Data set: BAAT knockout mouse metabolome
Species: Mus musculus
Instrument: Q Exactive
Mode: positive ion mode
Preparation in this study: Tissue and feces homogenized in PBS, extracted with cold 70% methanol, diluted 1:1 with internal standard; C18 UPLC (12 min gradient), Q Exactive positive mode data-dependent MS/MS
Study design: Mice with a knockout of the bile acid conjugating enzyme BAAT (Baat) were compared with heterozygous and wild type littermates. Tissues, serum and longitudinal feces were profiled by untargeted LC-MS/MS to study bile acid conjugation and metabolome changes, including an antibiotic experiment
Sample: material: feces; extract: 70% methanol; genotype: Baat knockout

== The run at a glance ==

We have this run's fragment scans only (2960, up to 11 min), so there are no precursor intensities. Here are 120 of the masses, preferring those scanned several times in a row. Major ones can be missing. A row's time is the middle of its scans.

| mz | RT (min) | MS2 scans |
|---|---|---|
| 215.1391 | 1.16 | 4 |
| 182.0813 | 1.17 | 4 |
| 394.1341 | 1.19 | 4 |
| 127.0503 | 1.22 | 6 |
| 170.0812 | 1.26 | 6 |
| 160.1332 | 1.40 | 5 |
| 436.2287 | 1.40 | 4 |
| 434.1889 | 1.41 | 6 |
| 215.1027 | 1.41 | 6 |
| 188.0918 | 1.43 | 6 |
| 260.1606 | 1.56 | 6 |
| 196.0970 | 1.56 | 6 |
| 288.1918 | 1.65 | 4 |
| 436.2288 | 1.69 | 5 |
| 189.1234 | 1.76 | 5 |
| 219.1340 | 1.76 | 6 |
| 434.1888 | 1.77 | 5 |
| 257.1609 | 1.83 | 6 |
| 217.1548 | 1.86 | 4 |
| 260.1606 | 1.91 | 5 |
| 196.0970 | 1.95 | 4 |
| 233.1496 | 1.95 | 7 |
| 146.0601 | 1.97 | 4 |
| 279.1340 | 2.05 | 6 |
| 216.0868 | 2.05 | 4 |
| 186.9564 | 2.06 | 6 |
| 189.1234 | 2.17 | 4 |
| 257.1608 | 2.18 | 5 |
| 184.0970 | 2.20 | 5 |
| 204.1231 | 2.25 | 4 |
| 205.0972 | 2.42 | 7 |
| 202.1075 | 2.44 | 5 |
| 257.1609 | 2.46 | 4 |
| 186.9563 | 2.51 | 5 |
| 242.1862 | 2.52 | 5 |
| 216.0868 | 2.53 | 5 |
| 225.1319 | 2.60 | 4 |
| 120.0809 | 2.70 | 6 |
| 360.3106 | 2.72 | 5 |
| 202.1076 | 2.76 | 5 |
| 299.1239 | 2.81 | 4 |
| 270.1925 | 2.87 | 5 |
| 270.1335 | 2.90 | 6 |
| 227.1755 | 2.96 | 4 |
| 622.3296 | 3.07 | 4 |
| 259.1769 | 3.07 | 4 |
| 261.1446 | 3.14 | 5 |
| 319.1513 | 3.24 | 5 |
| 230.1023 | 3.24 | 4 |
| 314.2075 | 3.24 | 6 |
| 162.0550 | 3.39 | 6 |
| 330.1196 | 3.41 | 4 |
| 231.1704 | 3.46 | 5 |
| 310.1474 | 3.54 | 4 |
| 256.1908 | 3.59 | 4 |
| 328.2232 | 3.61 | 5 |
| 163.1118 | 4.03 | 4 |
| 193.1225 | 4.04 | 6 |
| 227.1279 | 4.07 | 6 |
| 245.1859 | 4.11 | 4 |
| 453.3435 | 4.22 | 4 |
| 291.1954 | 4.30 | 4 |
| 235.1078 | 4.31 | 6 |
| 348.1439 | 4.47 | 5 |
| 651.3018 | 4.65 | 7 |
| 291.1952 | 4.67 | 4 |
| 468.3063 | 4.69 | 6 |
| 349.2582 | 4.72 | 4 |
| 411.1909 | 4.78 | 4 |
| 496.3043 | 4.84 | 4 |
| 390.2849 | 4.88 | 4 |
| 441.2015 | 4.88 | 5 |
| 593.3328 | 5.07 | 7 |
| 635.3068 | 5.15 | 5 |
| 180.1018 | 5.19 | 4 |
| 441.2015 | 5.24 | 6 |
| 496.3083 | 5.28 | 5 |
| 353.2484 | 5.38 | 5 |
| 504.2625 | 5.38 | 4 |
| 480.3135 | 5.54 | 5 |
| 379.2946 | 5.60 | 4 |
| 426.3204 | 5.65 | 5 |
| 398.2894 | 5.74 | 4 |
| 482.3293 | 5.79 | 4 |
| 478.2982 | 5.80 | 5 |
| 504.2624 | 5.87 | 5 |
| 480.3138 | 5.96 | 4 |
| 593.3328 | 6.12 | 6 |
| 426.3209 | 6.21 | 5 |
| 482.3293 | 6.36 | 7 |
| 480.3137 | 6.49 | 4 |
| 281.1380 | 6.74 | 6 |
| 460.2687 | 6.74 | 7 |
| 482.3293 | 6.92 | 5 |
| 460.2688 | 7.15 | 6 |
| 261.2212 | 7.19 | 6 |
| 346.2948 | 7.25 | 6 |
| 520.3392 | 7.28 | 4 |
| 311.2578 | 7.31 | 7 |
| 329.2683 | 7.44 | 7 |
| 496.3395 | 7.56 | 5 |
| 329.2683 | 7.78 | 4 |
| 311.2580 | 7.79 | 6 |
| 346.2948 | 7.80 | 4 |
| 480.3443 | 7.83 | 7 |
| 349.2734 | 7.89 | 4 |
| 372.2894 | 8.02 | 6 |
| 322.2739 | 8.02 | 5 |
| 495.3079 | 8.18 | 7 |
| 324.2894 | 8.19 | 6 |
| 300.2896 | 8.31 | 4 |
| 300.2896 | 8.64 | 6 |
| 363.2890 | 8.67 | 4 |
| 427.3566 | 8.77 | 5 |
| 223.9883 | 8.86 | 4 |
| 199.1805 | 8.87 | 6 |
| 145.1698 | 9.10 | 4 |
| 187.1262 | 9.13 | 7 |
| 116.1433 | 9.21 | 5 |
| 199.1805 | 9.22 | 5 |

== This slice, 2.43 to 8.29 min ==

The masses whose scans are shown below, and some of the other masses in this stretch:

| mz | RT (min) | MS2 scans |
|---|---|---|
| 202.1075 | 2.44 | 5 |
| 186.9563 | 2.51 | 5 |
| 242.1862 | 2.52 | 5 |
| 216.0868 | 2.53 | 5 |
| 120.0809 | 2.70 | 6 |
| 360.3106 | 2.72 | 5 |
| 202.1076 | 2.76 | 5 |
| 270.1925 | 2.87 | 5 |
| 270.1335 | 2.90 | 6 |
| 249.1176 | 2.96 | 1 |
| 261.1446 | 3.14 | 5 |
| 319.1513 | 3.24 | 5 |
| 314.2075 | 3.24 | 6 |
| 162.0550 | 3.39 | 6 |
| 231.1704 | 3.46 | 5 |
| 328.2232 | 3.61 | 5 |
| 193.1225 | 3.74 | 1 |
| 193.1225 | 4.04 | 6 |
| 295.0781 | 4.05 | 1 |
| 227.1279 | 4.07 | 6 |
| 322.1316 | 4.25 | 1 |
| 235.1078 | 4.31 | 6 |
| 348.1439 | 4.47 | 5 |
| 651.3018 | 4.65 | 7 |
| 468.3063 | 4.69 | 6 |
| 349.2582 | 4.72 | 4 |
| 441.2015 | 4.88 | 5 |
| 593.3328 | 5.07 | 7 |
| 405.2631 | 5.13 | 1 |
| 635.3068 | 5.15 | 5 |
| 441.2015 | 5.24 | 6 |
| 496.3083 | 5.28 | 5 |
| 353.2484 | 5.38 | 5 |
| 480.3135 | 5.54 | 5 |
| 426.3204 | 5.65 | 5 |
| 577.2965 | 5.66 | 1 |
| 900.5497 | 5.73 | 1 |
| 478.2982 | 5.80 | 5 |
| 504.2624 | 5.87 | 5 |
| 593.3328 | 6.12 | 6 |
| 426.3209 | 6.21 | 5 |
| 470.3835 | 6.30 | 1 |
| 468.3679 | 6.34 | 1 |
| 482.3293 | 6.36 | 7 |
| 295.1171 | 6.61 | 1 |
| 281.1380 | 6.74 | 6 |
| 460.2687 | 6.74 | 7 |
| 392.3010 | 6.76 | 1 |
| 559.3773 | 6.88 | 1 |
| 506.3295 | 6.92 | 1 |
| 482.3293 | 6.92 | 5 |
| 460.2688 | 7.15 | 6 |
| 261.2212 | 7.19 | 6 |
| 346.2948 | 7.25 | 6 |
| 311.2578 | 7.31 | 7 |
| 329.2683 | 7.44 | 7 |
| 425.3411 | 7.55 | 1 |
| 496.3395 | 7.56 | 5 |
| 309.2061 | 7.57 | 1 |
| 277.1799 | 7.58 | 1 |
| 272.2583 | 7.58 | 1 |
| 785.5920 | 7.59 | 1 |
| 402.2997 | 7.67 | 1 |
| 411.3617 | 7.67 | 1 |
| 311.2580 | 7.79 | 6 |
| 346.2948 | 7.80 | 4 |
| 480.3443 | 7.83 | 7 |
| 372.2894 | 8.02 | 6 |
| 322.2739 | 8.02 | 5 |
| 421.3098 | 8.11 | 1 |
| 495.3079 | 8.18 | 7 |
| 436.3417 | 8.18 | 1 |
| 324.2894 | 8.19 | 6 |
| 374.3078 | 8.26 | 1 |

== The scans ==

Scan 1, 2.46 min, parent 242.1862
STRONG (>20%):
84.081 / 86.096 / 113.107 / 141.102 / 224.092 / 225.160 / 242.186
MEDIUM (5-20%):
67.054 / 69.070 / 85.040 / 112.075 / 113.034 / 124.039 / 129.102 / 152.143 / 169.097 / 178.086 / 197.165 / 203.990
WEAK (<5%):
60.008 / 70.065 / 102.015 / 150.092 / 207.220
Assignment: Likely formula C12H23N3O2 ([M+H]+, ion C12H24N3O2+).
Peak assignments:
- 242.186 = C12H24N3O2+ (precursor)
- 225.160 = C12H21N2O2+
- 197.165 = C11H21N2O+
- 169.097 = C8H13N2O2+
- 152.143 = C10H18N+
- 150.092 = C9H12NO+
- 141.102 = C7H13N2O+
- 129.102 = C6H13N2O+
- 124.039 = C6H6NO2+
- 113.107 = C6H13N2+
- 113.034 = C4H5N2O2+
- 112.075 = C6H10NO+
- 86.096 = C5H12N+
- 85.040 = C3H5N2O+
- 84.081 = C5H10N+
- 70.065 = C4H8N+
- 69.070 = C5H9+
- 67.054 = C5H7+
- 60.008 = CH2NO2+
Ranked candidates for C12H23N3O2 [M+H]+:
- 3-(4-aminobutyl)-6-(2-methylpropyl)piperazine-2,5-dione, CC(C)CC1NC(=O)C(CCCCN)NC1=O 0.40
- 3-(4-aminobutyl)-6-[(2S)-butan-2-yl]piperazine-2,5-dione, CCC(C)C1NC(=O)C(CCCCN)NC1=O (in silico) 0.10
- not listed 0.50

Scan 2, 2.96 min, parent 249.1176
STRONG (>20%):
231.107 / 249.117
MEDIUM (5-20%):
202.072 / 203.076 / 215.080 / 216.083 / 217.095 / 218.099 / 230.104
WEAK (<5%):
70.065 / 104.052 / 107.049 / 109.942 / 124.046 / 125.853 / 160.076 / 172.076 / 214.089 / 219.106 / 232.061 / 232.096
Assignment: Tentative composition C11H14N5O2+. The selected precursor is its M+1 isotope peak.

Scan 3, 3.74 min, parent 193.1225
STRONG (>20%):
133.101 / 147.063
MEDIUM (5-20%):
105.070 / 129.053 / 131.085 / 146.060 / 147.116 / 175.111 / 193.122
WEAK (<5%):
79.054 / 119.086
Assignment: Composition C12H17O2+; not identified further. Some main peaks are unassigned, so the spectrum may be mixed.

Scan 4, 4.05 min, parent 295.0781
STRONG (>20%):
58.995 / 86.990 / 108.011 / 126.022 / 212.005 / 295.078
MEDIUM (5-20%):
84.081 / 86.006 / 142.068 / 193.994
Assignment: Likely formula C10H18N2O4S2 ([M+H]+, ion C10H19N2O4S2+). Class: Carboxylic acids and derivatives.
Peak assignments:
- 295.078 = C10H19N2O4S2+ (precursor)
- 212.005 = C5H10NO4S2+
- 193.994 = C5H8NO3S2+
- 142.068 = C7H12NS+
- 126.022 = C2H8NO3S+
- 108.011 = C2H6NO2S+
- 86.990 = C3H3OS+
- 86.006 = C3H4NS+
- 84.081 = C5H10N+
- 58.995 = C2H3S+
Ranked candidates for C10H18N2O4S2 [M+H]+:
- CCC(C)C1=NC(C(=O)NCCS(=O)(=O)O)CS1 0.49
- not listed 0.51

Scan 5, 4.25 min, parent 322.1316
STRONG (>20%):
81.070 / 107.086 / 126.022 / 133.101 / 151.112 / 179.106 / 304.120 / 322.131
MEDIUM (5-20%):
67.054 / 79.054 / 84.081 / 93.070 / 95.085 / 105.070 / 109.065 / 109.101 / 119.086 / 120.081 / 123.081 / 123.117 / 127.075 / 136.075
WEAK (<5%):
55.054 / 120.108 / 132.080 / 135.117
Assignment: Tentative composition C13H24NO6S+.
Peak assignments:
- 322.131 = C13H24NO6S+ (precursor)
- 304.120 = C13H22NO5S+
- 179.106 = C11H15O2+
- 151.112 = C10H15O+
- 136.075 = C8H10NO+
- 135.117 = C10H15+
- 133.101 = C10H13+
- 132.080 = C9H10N+
- 127.075 = C7H11O2+
- 126.022 = C2H8NO3S+
- 123.117 = C9H15+
- 123.081 = C8H11O+
- 120.081 = C8H10N+
- 119.086 = C9H11+
- 109.101 = C8H13+
- 109.065 = C7H9O+
- 107.086 = C8H11+
- 105.070 = C8H9+
- 95.085 = C7H11+
- 93.070 = C7H9+
- 84.081 = C5H10N+
- 81.070 = C6H9+
- 79.054 = C6H7+
- 67.054 = C5H7+
- 55.054 = C4H7+

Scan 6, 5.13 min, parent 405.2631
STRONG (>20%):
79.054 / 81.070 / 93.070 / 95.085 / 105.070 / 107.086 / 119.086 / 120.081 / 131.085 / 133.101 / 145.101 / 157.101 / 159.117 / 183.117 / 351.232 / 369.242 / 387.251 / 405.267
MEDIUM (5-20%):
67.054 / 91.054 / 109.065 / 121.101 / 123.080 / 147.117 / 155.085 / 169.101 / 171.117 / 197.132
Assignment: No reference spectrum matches. Formula: undetermined. Neutral losses: 2 H2O to 369.242, 3 H2O to 351.232. Small ions: 171.117 C13H15+, 169.101 C13H13+, 159.117 C12H15+, 157.101 C12H13+, 155.085 C12H11+, 147.117 C11H15+, 145.101 C11H13+, 133.101 C10H13+, 131.085 C10H11+, 123.080 C8H11O+, 120.081 C8H10N+, 119.086 C9H11+, 109.065 C7H9O+, 107.086 C8H11+, 105.070 C8H9+, 95.085 C7H11+, 93.070 C7H9+, 91.054 C7H7+, 81.070 C6H9+, 79.054 C6H7+, 67.054 C5H7+.

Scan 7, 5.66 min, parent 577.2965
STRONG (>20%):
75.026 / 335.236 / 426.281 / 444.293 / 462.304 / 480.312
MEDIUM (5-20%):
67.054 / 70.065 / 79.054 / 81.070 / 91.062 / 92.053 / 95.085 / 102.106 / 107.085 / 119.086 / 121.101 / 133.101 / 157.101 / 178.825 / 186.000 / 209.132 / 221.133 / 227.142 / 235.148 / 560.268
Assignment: Likely formula C27H45NO7S2 ([M+NH4]+, ion C27H49N2O7S2+).
Peak assignments:
- 480.312 = C27H46NO4S+
- 227.142 = C16H19O+
- 221.133 = C17H17+
- 157.101 = C12H13+
- 133.101 = C10H13+
- 119.086 = C9H11+
- 107.085 = C8H11+
- 95.085 = C7H11+
- 92.053 = C3H10NS+
- 81.070 = C6H9+
- 79.054 = C6H7+
- 75.026 = C3H7S+
- 70.065 = C4H8N+
- 67.054 = C5H7+
Ranked candidates for C27H45NO7S2 [M+NH4]+:
- CSCCNC(=O)CCC(C)C1CCC2C3C(=O)CC4CC(OS(=O)(=O)O)CCC4(C)C3CC(O)C12C (in silico) 0.20
- not listed 0.80

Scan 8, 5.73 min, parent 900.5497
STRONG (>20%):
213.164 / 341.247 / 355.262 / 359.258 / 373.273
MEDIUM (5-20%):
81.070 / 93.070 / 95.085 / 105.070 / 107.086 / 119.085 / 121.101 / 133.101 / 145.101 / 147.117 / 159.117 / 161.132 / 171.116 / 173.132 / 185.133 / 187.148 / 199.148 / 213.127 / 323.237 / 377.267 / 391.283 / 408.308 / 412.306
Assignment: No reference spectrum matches. Formula: undetermined. Small ions: 173.132 C13H17+, 171.116 C13H15+, 161.132 C12H17+, 159.117 C12H15+, 147.117 C11H15+, 145.101 C11H13+, 133.101 C10H13+, 119.085 C9H11+, 107.086 C8H11+, 105.070 C8H9+, 95.085 C7H11+, 93.070 C7H9+, 81.070 C6H9+.

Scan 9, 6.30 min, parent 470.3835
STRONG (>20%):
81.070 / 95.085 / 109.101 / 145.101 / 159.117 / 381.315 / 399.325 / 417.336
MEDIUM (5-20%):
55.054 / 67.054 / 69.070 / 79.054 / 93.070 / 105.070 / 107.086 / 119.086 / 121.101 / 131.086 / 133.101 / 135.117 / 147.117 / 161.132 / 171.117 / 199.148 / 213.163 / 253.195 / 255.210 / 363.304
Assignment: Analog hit: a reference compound | CCC1C(O)C2C(CC(O)C3(C)C(C(C)CC(C)C(=O)O)CCC23)C2(C)CCC(O)CC12 | [M+NH4]+ | delta +2.0157 | +H2. (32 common, 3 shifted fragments) That gives C27H48O5 ([M+NH4]+). Treat the relationship as a lead only.
Peak assignments:
- 417.336 = C27H45O3+
- 399.325 = C27H43O2+
- 255.210 = C19H27+
- 253.195 = C19H25+
- 213.163 = C16H21+
- 199.148 = C15H19+
- 171.117 = C13H15+
- 161.132 = C12H17+
- 159.117 = C12H15+
- 147.117 = C11H15+
- 145.101 = C11H13+
- 135.117 = C10H15+
- 133.101 = C10H13+
- 131.086 = C10H11+
- 119.086 = C9H11+
- 109.101 = C8H13+
- 107.086 = C8H11+
- 105.070 = C8H9+
- 95.085 = C7H11+
- 93.070 = C7H9+
- 81.070 = C6H9+
- 79.054 = C6H7+
- 69.070 = C5H9+
- 67.054 = C5H7+
- 55.054 = C4H7+

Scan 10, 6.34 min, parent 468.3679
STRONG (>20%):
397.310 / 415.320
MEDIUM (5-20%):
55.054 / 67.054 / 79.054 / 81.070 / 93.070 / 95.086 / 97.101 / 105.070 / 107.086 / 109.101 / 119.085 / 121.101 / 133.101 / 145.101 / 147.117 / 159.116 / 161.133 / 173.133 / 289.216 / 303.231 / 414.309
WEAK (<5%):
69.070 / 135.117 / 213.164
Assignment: Formula C27H46O5, ion [M+NH4]+. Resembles trihydroxycholestanoic acid (C(C)(CCCC(C)C1CCC2C3C(O)CC4CC(O)CCC4(C)C3CC(O)C12C)C(=O)O) but not peak for peak; possibly an isomer. Ambiguous: CCC1C(O)C2C(CC(O)C3(C)C(C(C)CC(C)C(=O)O)CCC23)C2(C)CCC(O)CC12 fits too. Belongs to Lipids and lipid-like molecules / Steroids and steroid derivatives.
Peak assignments:
- 415.320 = C27H43O3+
- 397.310 = C27H41O2+
- 213.164 = C16H21+
- 173.133 = C13H17+
- 161.133 = C12H17+
- 159.116 = C12H15+
- 147.117 = C11H15+
- 145.101 = C11H13+
- 135.117 = C10H15+
- 133.101 = C10H13+
- 119.085 = C9H11+
- 109.101 = C8H13+
- 107.086 = C8H11+
- 105.070 = C8H9+
- 97.101 = C7H13+
- 95.086 = C7H11+
- 93.070 = C7H9+
- 81.070 = C6H9+

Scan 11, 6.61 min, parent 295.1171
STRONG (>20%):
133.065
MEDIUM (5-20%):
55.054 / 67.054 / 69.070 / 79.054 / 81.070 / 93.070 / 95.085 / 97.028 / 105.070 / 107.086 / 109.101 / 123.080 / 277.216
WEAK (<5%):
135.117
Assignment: Composition C15H19O6+; not identified further.
Peak assignments:
- 135.117 = C10H15+
- 133.065 = C9H9O+
- 123.080 = C8H11O+
- 109.101 = C8H13+
- 107.086 = C8H11+
- 105.070 = C8H9+
- 97.028 = C5H5O2+
- 95.085 = C7H11+
- 93.070 = C7H9+
- 81.070 = C6H9+
- 79.054 = C6H7+
- 69.070 = C5H9+
- 67.054 = C5H7+
- 55.054 = C4H7+

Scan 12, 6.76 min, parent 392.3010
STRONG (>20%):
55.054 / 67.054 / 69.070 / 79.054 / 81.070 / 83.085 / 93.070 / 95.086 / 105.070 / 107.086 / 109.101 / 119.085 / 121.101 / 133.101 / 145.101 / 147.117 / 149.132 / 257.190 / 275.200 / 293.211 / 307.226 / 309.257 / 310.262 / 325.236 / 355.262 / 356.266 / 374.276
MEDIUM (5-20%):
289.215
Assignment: Likely formula C20H38O6 ([M+NH4]+, ion C20H42NO6+).
Peak assignments:
- 325.236 = C19H33O4+
- 307.226 = C19H31O3+
- 293.211 = C18H29O3+
- 289.215 = C19H29O2+
- 275.200 = C18H27O2+
- 149.132 = C11H17+
- 147.117 = C11H15+
- 145.101 = C11H13+
- 133.101 = C10H13+
- 119.085 = C9H11+
- 109.101 = C8H13+
- 107.086 = C8H11+
- 105.070 = C8H9+
- 95.086 = C7H11+
- 93.070 = C7H9+
- 83.085 = C6H11+
- 81.070 = C6H9+
- 79.054 = C6H7+
- 69.070 = C5H9+
- 67.054 = C5H7+
- 55.054 = C4H7+

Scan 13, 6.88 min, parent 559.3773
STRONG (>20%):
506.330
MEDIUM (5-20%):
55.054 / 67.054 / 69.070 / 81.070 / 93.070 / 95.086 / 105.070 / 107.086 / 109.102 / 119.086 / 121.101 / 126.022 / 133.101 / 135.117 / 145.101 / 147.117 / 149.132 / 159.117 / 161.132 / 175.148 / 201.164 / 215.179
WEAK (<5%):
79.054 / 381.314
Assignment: Level 3: related to the [M+NH4]+ ion of a known compound, CSCCC(NC(CO)C1(O)CCC2C3CCC4CC(O)CCC4(C)C3C(O)CC21C)C(=O)O, with +C3H6 (+42.0470 Da). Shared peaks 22, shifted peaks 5. So [M+NH4]+ of C29H51NO6S. The formula is firmer than the structure.
Peak assignments:
- 506.330 = C29H48NO4S+
- 381.314 = C27H41O+
- 215.179 = C16H23+
- 201.164 = C15H21+
- 175.148 = C13H19+
- 161.132 = C12H17+
- 159.117 = C12H15+
- 149.132 = C11H17+
- 147.117 = C11H15+
- 145.101 = C11H13+
- 135.117 = C10H15+
- 133.101 = C10H13+
- 126.022 = C2H8NO3S+
- 119.086 = C9H11+
- 109.102 = C8H13+
- 107.086 = C8H11+
- 105.070 = C8H9+
- 95.086 = C7H11+
- 93.070 = C7H9+
- 81.070 = C6H9+
- 67.054 = C5H7+

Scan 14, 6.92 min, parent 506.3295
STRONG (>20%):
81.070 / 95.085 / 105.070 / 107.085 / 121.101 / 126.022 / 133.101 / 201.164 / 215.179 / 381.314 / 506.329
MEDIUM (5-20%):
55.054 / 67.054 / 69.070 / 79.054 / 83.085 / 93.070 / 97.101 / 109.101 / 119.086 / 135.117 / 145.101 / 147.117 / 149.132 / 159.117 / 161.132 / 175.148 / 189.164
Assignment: Comes out with scan 13, and together they fit one molecule, C29H51NO6S, as [M+NH4]+ there and [M+H-2H2O]+ here. That would make the ion C29H48NO4S+.
Peak assignments:
- 506.329 = C29H48NO4S+ (precursor)
- 381.314 = C27H41O+
- 215.179 = C16H23+
- 201.164 = C15H21+
- 189.164 = C14H21+
- 175.148 = C13H19+
- 161.132 = C12H17+
- 159.117 = C12H15+
- 149.132 = C11H17+
- 147.117 = C11H15+
- 145.101 = C11H13+
- 135.117 = C10H15+
- 133.101 = C10H13+
- 126.022 = C2H8NO3S+
- 119.086 = C9H11+
- 109.101 = C8H13+
- 107.085 = C8H11+
- 105.070 = C8H9+
- 97.101 = C7H13+
- 95.085 = C7H11+
- 93.070 = C7H9+
- 83.085 = C6H11+
- 81.070 = C6H9+
- 79.054 = C6H7+
- 69.070 = C5H9+
- 67.054 = C5H7+
- 55.054 = C4H7+

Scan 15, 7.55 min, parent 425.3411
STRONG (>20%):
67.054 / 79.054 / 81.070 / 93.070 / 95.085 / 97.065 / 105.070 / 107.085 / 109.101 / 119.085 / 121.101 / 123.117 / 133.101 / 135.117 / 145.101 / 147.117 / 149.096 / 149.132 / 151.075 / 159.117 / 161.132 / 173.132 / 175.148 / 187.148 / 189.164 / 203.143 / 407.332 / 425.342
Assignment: Composition C29H45O2+; not identified further. Class: Prenol lipids.
Peak assignments:
- 425.342 = C29H45O2+ (precursor)
- 407.332 = C29H43O+
- 203.143 = C14H19O+
- 189.164 = C14H21+
- 187.148 = C14H19+
- 175.148 = C13H19+
- 173.132 = C13H17+
- 161.132 = C12H17+
- 159.117 = C12H15+
- 151.075 = C9H11O2+
- 149.132 = C11H17+
- 149.096 = C10H13O+
- 147.117 = C11H15+
- 145.101 = C11H13+
- 135.117 = C10H15+
- 133.101 = C10H13+
- 123.117 = C9H15+
- 119.085 = C9H11+
- 109.101 = C8H13+
- 107.085 = C8H11+
- 105.070 = C8H9+
- 97.065 = C6H9O+
- 95.085 = C7H11+
- 93.070 = C7H9+
- 81.070 = C6H9+
- 79.054 = C6H7+
- 67.054 = C5H7+

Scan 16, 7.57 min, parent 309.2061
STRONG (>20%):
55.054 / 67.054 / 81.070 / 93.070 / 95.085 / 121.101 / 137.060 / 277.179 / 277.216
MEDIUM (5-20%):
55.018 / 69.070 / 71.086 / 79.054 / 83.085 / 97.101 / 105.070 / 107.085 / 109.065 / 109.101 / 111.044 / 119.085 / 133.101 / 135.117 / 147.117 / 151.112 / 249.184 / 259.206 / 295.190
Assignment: Composition C18H29O4+; not identified further.
Peak assignments:
- 295.190 = C17H27O4+
- 277.179 = C17H25O3+
- 249.184 = C16H25O2+
- 151.112 = C10H15O+
- 147.117 = C11H15+
- 137.060 = C8H9O2+
- 135.117 = C10H15+
- 133.101 = C10H13+
- 119.085 = C9H11+
- 111.044 = C6H7O2+
- 109.101 = C8H13+
- 109.065 = C7H9O+
- 107.085 = C8H11+
- 105.070 = C8H9+
- 97.101 = C7H13+
- 95.085 = C7H11+
- 93.070 = C7H9+
- 83.085 = C6H11+
- 81.070 = C6H9+
- 79.054 = C6H7+
- 71.086 = C5H11+
- 69.070 = C5H9+
- 67.054 = C5H7+
- 55.054 = C4H7+
- 55.018 = C3H3O+

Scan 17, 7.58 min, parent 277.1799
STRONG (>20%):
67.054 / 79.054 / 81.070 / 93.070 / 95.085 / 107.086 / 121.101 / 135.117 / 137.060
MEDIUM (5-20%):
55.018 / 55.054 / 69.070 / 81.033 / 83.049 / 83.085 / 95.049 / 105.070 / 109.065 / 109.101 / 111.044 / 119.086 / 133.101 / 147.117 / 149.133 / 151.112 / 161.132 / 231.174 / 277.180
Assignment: Composition C17H25O3+; not identified further.
Peak assignments:
- 277.180 = C17H25O3+ (precursor)
- 231.174 = C16H23O+
- 161.132 = C12H17+
- 151.112 = C10H15O+
- 149.133 = C11H17+
- 147.117 = C11H15+
- 137.060 = C8H9O2+
- 135.117 = C10H15+
- 133.101 = C10H13+
- 119.086 = C9H11+
- 111.044 = C6H7O2+
- 109.101 = C8H13+
- 109.065 = C7H9O+
- 107.086 = C8H11+
- 105.070 = C8H9+
- 95.085 = C7H11+
- 95.049 = C6H7O+
- 93.070 = C7H9+
- 83.085 = C6H11+
- 83.049 = C5H7O+
- 81.070 = C6H9+
- 81.033 = C5H5O+
- 79.054 = C6H7+
- 69.070 = C5H9+
- 67.054 = C5H7+
- 55.054 = C4H7+
- 55.018 = C3H3O+

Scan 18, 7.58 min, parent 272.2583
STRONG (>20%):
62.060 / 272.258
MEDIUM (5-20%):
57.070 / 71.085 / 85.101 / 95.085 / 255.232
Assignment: C16H33NO2, seen as [M+H]+. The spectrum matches Myristoyl Ethanolamide, CCCCCCCCCCCCCC(=O)NCCO (MSI level 2). Chain, branch and double-bond positions are not determined.
Peak assignments:
- 272.258 = C16H34NO2+ (precursor)
- 95.085 = C7H11+
- 85.101 = C6H13+
- 71.085 = C5H11+
- 62.060 = C2H8NO+
- 57.070 = C4H9+

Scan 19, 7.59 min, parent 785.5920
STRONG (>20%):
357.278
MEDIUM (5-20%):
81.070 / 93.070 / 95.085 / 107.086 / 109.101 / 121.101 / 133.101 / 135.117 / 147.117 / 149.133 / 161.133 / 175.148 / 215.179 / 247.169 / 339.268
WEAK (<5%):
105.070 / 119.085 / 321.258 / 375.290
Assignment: Composition C48H81O8+; not identified further. Class: Steroids and steroid derivatives.
Peak assignments:
- 375.290 = C24H39O3+
- 357.278 = C24H37O2+
- 339.268 = C24H35O+
- 321.258 = C24H33+
- 247.169 = C16H23O2+
- 215.179 = C16H23+
- 175.148 = C13H19+
- 161.133 = C12H17+
- 149.133 = C11H17+
- 147.117 = C11H15+
- 135.117 = C10H15+
- 133.101 = C10H13+
- 119.085 = C9H11+
- 109.101 = C8H13+
- 107.086 = C8H11+
- 105.070 = C8H9+
- 95.085 = C7H11+
- 93.070 = C7H9+
- 81.070 = C6H9+

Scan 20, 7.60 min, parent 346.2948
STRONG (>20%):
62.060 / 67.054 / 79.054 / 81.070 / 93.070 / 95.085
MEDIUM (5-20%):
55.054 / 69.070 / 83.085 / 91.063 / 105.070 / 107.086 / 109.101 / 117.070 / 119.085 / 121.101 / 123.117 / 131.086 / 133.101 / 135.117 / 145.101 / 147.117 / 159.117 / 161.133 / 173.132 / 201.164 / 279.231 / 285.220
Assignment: Composition C19H40NO4+; not identified further.
Peak assignments:
- 279.231 = C18H31O2+
- 173.132 = C13H17+
- 161.133 = C12H17+
- 159.117 = C12H15+
- 147.117 = C11H15+
- 145.101 = C11H13+
- 135.117 = C10H15+
- 133.101 = C10H13+
- 131.086 = C10H11+
- 123.117 = C9H15+
- 119.085 = C9H11+
- 117.070 = C9H9+
- 109.101 = C8H13+
- 107.086 = C8H11+
- 105.070 = C8H9+
- 95.085 = C7H11+
- 93.070 = C7H9+
- 83.085 = C6H11+
- 81.070 = C6H9+
- 79.054 = C6H7+
- 69.070 = C5H9+
- 67.054 = C5H7+
- 62.060 = C2H8NO+
- 55.054 = C4H7+

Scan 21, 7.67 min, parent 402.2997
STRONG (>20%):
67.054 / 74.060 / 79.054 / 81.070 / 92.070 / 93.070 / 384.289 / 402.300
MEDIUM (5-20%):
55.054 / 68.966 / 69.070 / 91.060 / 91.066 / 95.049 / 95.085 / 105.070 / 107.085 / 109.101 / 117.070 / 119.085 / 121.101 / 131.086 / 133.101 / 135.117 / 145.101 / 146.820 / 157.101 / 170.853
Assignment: Composition C25H40NO3+; not identified further.
Peak assignments:
- 402.300 = C25H40NO3+ (precursor)
- 384.289 = C25H38NO2+
- 157.101 = C12H13+
- 145.101 = C11H13+
- 135.117 = C10H15+
- 133.101 = C10H13+
- 131.086 = C10H11+
- 119.085 = C9H11+
- 117.070 = C9H9+
- 109.101 = C8H13+
- 107.085 = C8H11+
- 105.070 = C8H9+
- 95.085 = C7H11+
- 95.049 = C6H7O+
- 93.070 = C7H9+
- 92.070 = C3H10NO2+
- 81.070 = C6H9+
- 79.054 = C6H7+
- 74.060 = C3H8NO+
- 69.070 = C5H9+
- 67.054 = C5H7+
- 55.054 = C4H7+

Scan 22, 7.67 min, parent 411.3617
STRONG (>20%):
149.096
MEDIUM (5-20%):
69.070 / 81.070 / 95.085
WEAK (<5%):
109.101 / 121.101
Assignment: Composition C29H47O+; not identified further. Class: Prenol lipids.
Peak assignments:
- 149.096 = C10H13O+
- 109.101 = C8H13+
- 95.085 = C7H11+
- 81.070 = C6H9+
- 69.070 = C5H9+

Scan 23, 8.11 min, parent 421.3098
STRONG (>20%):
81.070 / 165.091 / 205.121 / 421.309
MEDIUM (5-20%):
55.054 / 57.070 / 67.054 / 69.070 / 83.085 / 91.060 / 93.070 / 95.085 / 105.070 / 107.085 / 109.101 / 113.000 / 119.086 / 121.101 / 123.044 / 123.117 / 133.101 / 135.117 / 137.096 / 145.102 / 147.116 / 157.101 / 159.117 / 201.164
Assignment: Tentative composition C29H41O2+.
Peak assignments:
- 421.309 = C29H41O2+ (precursor)
- 205.121 = C13H17O2+
- 201.164 = C15H21+
- 165.091 = C10H13O2+
- 159.117 = C12H15+
- 157.101 = C12H13+
- 147.116 = C11H15+
- 145.102 = C11H13+
- 137.096 = C9H13O+
- 135.117 = C10H15+
- 133.101 = C10H13+
- 123.117 = C9H15+
- 123.044 = C7H7O2+
- 119.086 = C9H11+
- 109.101 = C8H13+
- 107.085 = C8H11+
- 105.070 = C8H9+
- 95.085 = C7H11+
- 93.070 = C7H9+
- 83.085 = C6H11+
- 81.070 = C6H9+
- 69.070 = C5H9+
- 67.054 = C5H7+
- 57.070 = C4H9+
- 55.054 = C4H7+

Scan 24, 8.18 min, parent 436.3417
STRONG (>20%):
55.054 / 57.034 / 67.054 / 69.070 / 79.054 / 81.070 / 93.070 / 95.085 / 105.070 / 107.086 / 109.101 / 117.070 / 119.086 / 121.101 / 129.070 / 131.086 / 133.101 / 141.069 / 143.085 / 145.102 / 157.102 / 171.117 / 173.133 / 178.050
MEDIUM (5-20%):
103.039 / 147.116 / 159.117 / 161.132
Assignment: Composition C26H46NO4+; not identified further.
Peak assignments:
- 178.050 = C9H8NO3+
- 173.133 = C13H17+
- 171.117 = C13H15+
- 161.132 = C12H17+
- 159.117 = C12H15+
- 157.102 = C12H13+
- 147.116 = C11H15+
- 145.102 = C11H13+
- 143.085 = C11H11+
- 141.069 = C11H9+
- 133.101 = C10H13+
- 131.086 = C10H11+
- 129.070 = C10H9+
- 119.086 = C9H11+
- 117.070 = C9H9+
- 109.101 = C8H13+
- 107.086 = C8H11+
- 105.070 = C8H9+
- 103.039 = C4H7O3+
- 95.085 = C7H11+
- 93.070 = C7H9+
- 81.070 = C6H9+
- 79.054 = C6H7+
- 69.070 = C5H9+
- 67.054 = C5H7+
- 57.034 = C3H5O+
- 55.054 = C4H7+

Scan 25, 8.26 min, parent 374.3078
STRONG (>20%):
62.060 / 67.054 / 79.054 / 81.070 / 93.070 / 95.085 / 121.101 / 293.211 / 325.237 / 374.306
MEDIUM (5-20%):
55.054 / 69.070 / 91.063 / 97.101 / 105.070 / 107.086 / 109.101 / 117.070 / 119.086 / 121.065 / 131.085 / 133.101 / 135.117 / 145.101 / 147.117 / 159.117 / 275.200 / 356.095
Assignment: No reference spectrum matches. Formula: undetermined. Small ions: 159.117 C12H15+, 147.117 C11H15+, 145.101 C11H13+, 135.117 C10H15+, 133.101 C10H13+, 131.085 C10H11+, 121.065 C8H9O+, 119.086 C9H11+, 117.070 C9H9+, 109.101 C8H13+, 107.086 C8H11+, 105.070 C8H9+, 97.101 C7H13+, 95.085 C7H11+, 93.070 C7H9+, 81.070 C6H9+, 79.054 C6H7+, 69.070 C5H9+, 67.054 C5H7+, 62.060 C2H8NO+, 55.054 C4H7+.

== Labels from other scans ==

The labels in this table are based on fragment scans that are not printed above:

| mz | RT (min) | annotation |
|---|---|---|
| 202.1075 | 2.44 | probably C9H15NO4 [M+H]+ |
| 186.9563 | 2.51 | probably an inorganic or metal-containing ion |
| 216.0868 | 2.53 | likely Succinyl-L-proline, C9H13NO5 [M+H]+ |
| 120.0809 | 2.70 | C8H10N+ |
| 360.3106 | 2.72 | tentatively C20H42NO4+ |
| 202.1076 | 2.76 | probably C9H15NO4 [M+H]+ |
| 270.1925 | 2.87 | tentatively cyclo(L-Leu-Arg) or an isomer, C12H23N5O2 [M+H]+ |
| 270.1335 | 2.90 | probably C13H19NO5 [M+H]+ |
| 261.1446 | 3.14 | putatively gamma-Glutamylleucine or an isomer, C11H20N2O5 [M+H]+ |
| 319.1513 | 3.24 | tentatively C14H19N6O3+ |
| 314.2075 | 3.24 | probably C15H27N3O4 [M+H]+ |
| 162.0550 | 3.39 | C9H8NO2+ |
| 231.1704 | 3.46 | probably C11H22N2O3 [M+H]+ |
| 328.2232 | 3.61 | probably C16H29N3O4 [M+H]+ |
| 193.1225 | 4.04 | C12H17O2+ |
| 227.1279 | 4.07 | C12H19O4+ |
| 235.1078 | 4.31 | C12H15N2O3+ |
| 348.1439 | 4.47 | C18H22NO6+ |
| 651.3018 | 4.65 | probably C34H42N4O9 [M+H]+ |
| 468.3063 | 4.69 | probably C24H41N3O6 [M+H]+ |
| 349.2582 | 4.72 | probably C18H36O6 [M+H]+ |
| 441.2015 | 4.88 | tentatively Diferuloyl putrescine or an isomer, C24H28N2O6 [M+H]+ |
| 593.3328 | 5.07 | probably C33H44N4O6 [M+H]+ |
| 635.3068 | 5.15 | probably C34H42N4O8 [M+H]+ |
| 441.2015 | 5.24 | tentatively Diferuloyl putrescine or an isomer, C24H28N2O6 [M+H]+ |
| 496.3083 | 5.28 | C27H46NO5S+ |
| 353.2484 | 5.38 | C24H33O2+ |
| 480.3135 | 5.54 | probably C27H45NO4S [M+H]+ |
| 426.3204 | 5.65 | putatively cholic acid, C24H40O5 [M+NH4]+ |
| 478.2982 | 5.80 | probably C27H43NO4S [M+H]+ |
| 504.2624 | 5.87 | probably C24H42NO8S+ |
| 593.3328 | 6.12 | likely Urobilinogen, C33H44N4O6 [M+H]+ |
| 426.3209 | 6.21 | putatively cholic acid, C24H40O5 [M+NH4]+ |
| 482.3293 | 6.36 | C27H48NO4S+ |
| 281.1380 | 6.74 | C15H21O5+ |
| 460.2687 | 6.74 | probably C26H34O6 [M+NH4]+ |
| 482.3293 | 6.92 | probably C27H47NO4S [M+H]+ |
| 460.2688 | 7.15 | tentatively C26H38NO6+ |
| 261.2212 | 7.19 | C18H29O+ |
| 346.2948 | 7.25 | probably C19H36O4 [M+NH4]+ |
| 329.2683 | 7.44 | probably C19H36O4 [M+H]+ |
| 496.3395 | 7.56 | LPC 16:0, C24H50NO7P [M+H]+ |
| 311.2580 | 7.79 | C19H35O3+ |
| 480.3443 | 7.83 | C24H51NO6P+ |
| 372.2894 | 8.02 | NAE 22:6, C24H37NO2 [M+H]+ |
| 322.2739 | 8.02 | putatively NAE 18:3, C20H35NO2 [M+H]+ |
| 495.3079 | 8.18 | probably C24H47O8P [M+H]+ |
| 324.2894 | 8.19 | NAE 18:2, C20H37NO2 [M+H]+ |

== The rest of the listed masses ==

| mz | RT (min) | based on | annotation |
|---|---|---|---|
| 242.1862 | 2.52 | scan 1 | probably C12H23N3O2 [M+H]+ |
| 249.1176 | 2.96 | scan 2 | perhaps an isotope peak of C11H14N5O2+ |
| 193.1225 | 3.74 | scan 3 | probably C12H17O2+ (the spectrum may be mixed) |
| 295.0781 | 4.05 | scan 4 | probably C10H18N2O4S2 [M+H]+ |
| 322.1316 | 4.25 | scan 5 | tentatively C13H24NO6S+ |
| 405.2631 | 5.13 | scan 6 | unassigned |
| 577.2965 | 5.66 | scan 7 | probably C27H45NO7S2 [M+NH4]+ |
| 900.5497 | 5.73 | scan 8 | unassigned |
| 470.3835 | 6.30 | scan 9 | probably C27H48O5 [M+NH4]+ |
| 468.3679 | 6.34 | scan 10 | tentatively trihydroxycholestanoic acid or an isomer, C27H46O5 [M+NH4]+ |
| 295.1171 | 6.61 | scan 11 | C15H19O6+ |
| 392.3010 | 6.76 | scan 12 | probably C20H38O6 [M+NH4]+ |
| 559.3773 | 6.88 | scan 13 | probably C29H51NO6S [M+NH4]+ |
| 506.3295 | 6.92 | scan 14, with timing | probably [M+H-2H2O]+ of the molecule that gives 559.3773 (C29H51NO6S) |
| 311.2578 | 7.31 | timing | probably [M+H-H2O]+ of the molecule that gives 346.2948 (C19H36O4) |
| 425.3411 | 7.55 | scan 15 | C29H45O2+ |
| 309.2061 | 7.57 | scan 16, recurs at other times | C18H29O4+ (perhaps background, or a peak's tail) |
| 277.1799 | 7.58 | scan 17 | C17H25O3+ |
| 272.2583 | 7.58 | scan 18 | putatively Myristoyl Ethanolamide or an isomer, C16H33NO2 [M+H]+ |
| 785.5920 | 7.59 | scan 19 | C48H81O8+ |
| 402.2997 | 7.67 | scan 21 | C25H40NO3+ |
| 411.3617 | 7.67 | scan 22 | C29H47O+ |
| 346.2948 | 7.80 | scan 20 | C19H40NO4+ |
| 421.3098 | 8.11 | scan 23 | tentatively C29H41O2+ |
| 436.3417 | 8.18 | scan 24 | C26H46NO4+ |
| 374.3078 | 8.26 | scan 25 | unassigned |

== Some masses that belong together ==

- At 6.88 min, 2 masses probably come from one molecule, C29H51NO6S: 559.3773 [M+NH4]+ and 506.3295 [M+H-2H2O]+.
- At 7.25 min, 2 masses probably come from one molecule, C19H36O4: 346.2948 [M+NH4]+ and 311.2578 [M+H-H2O]+.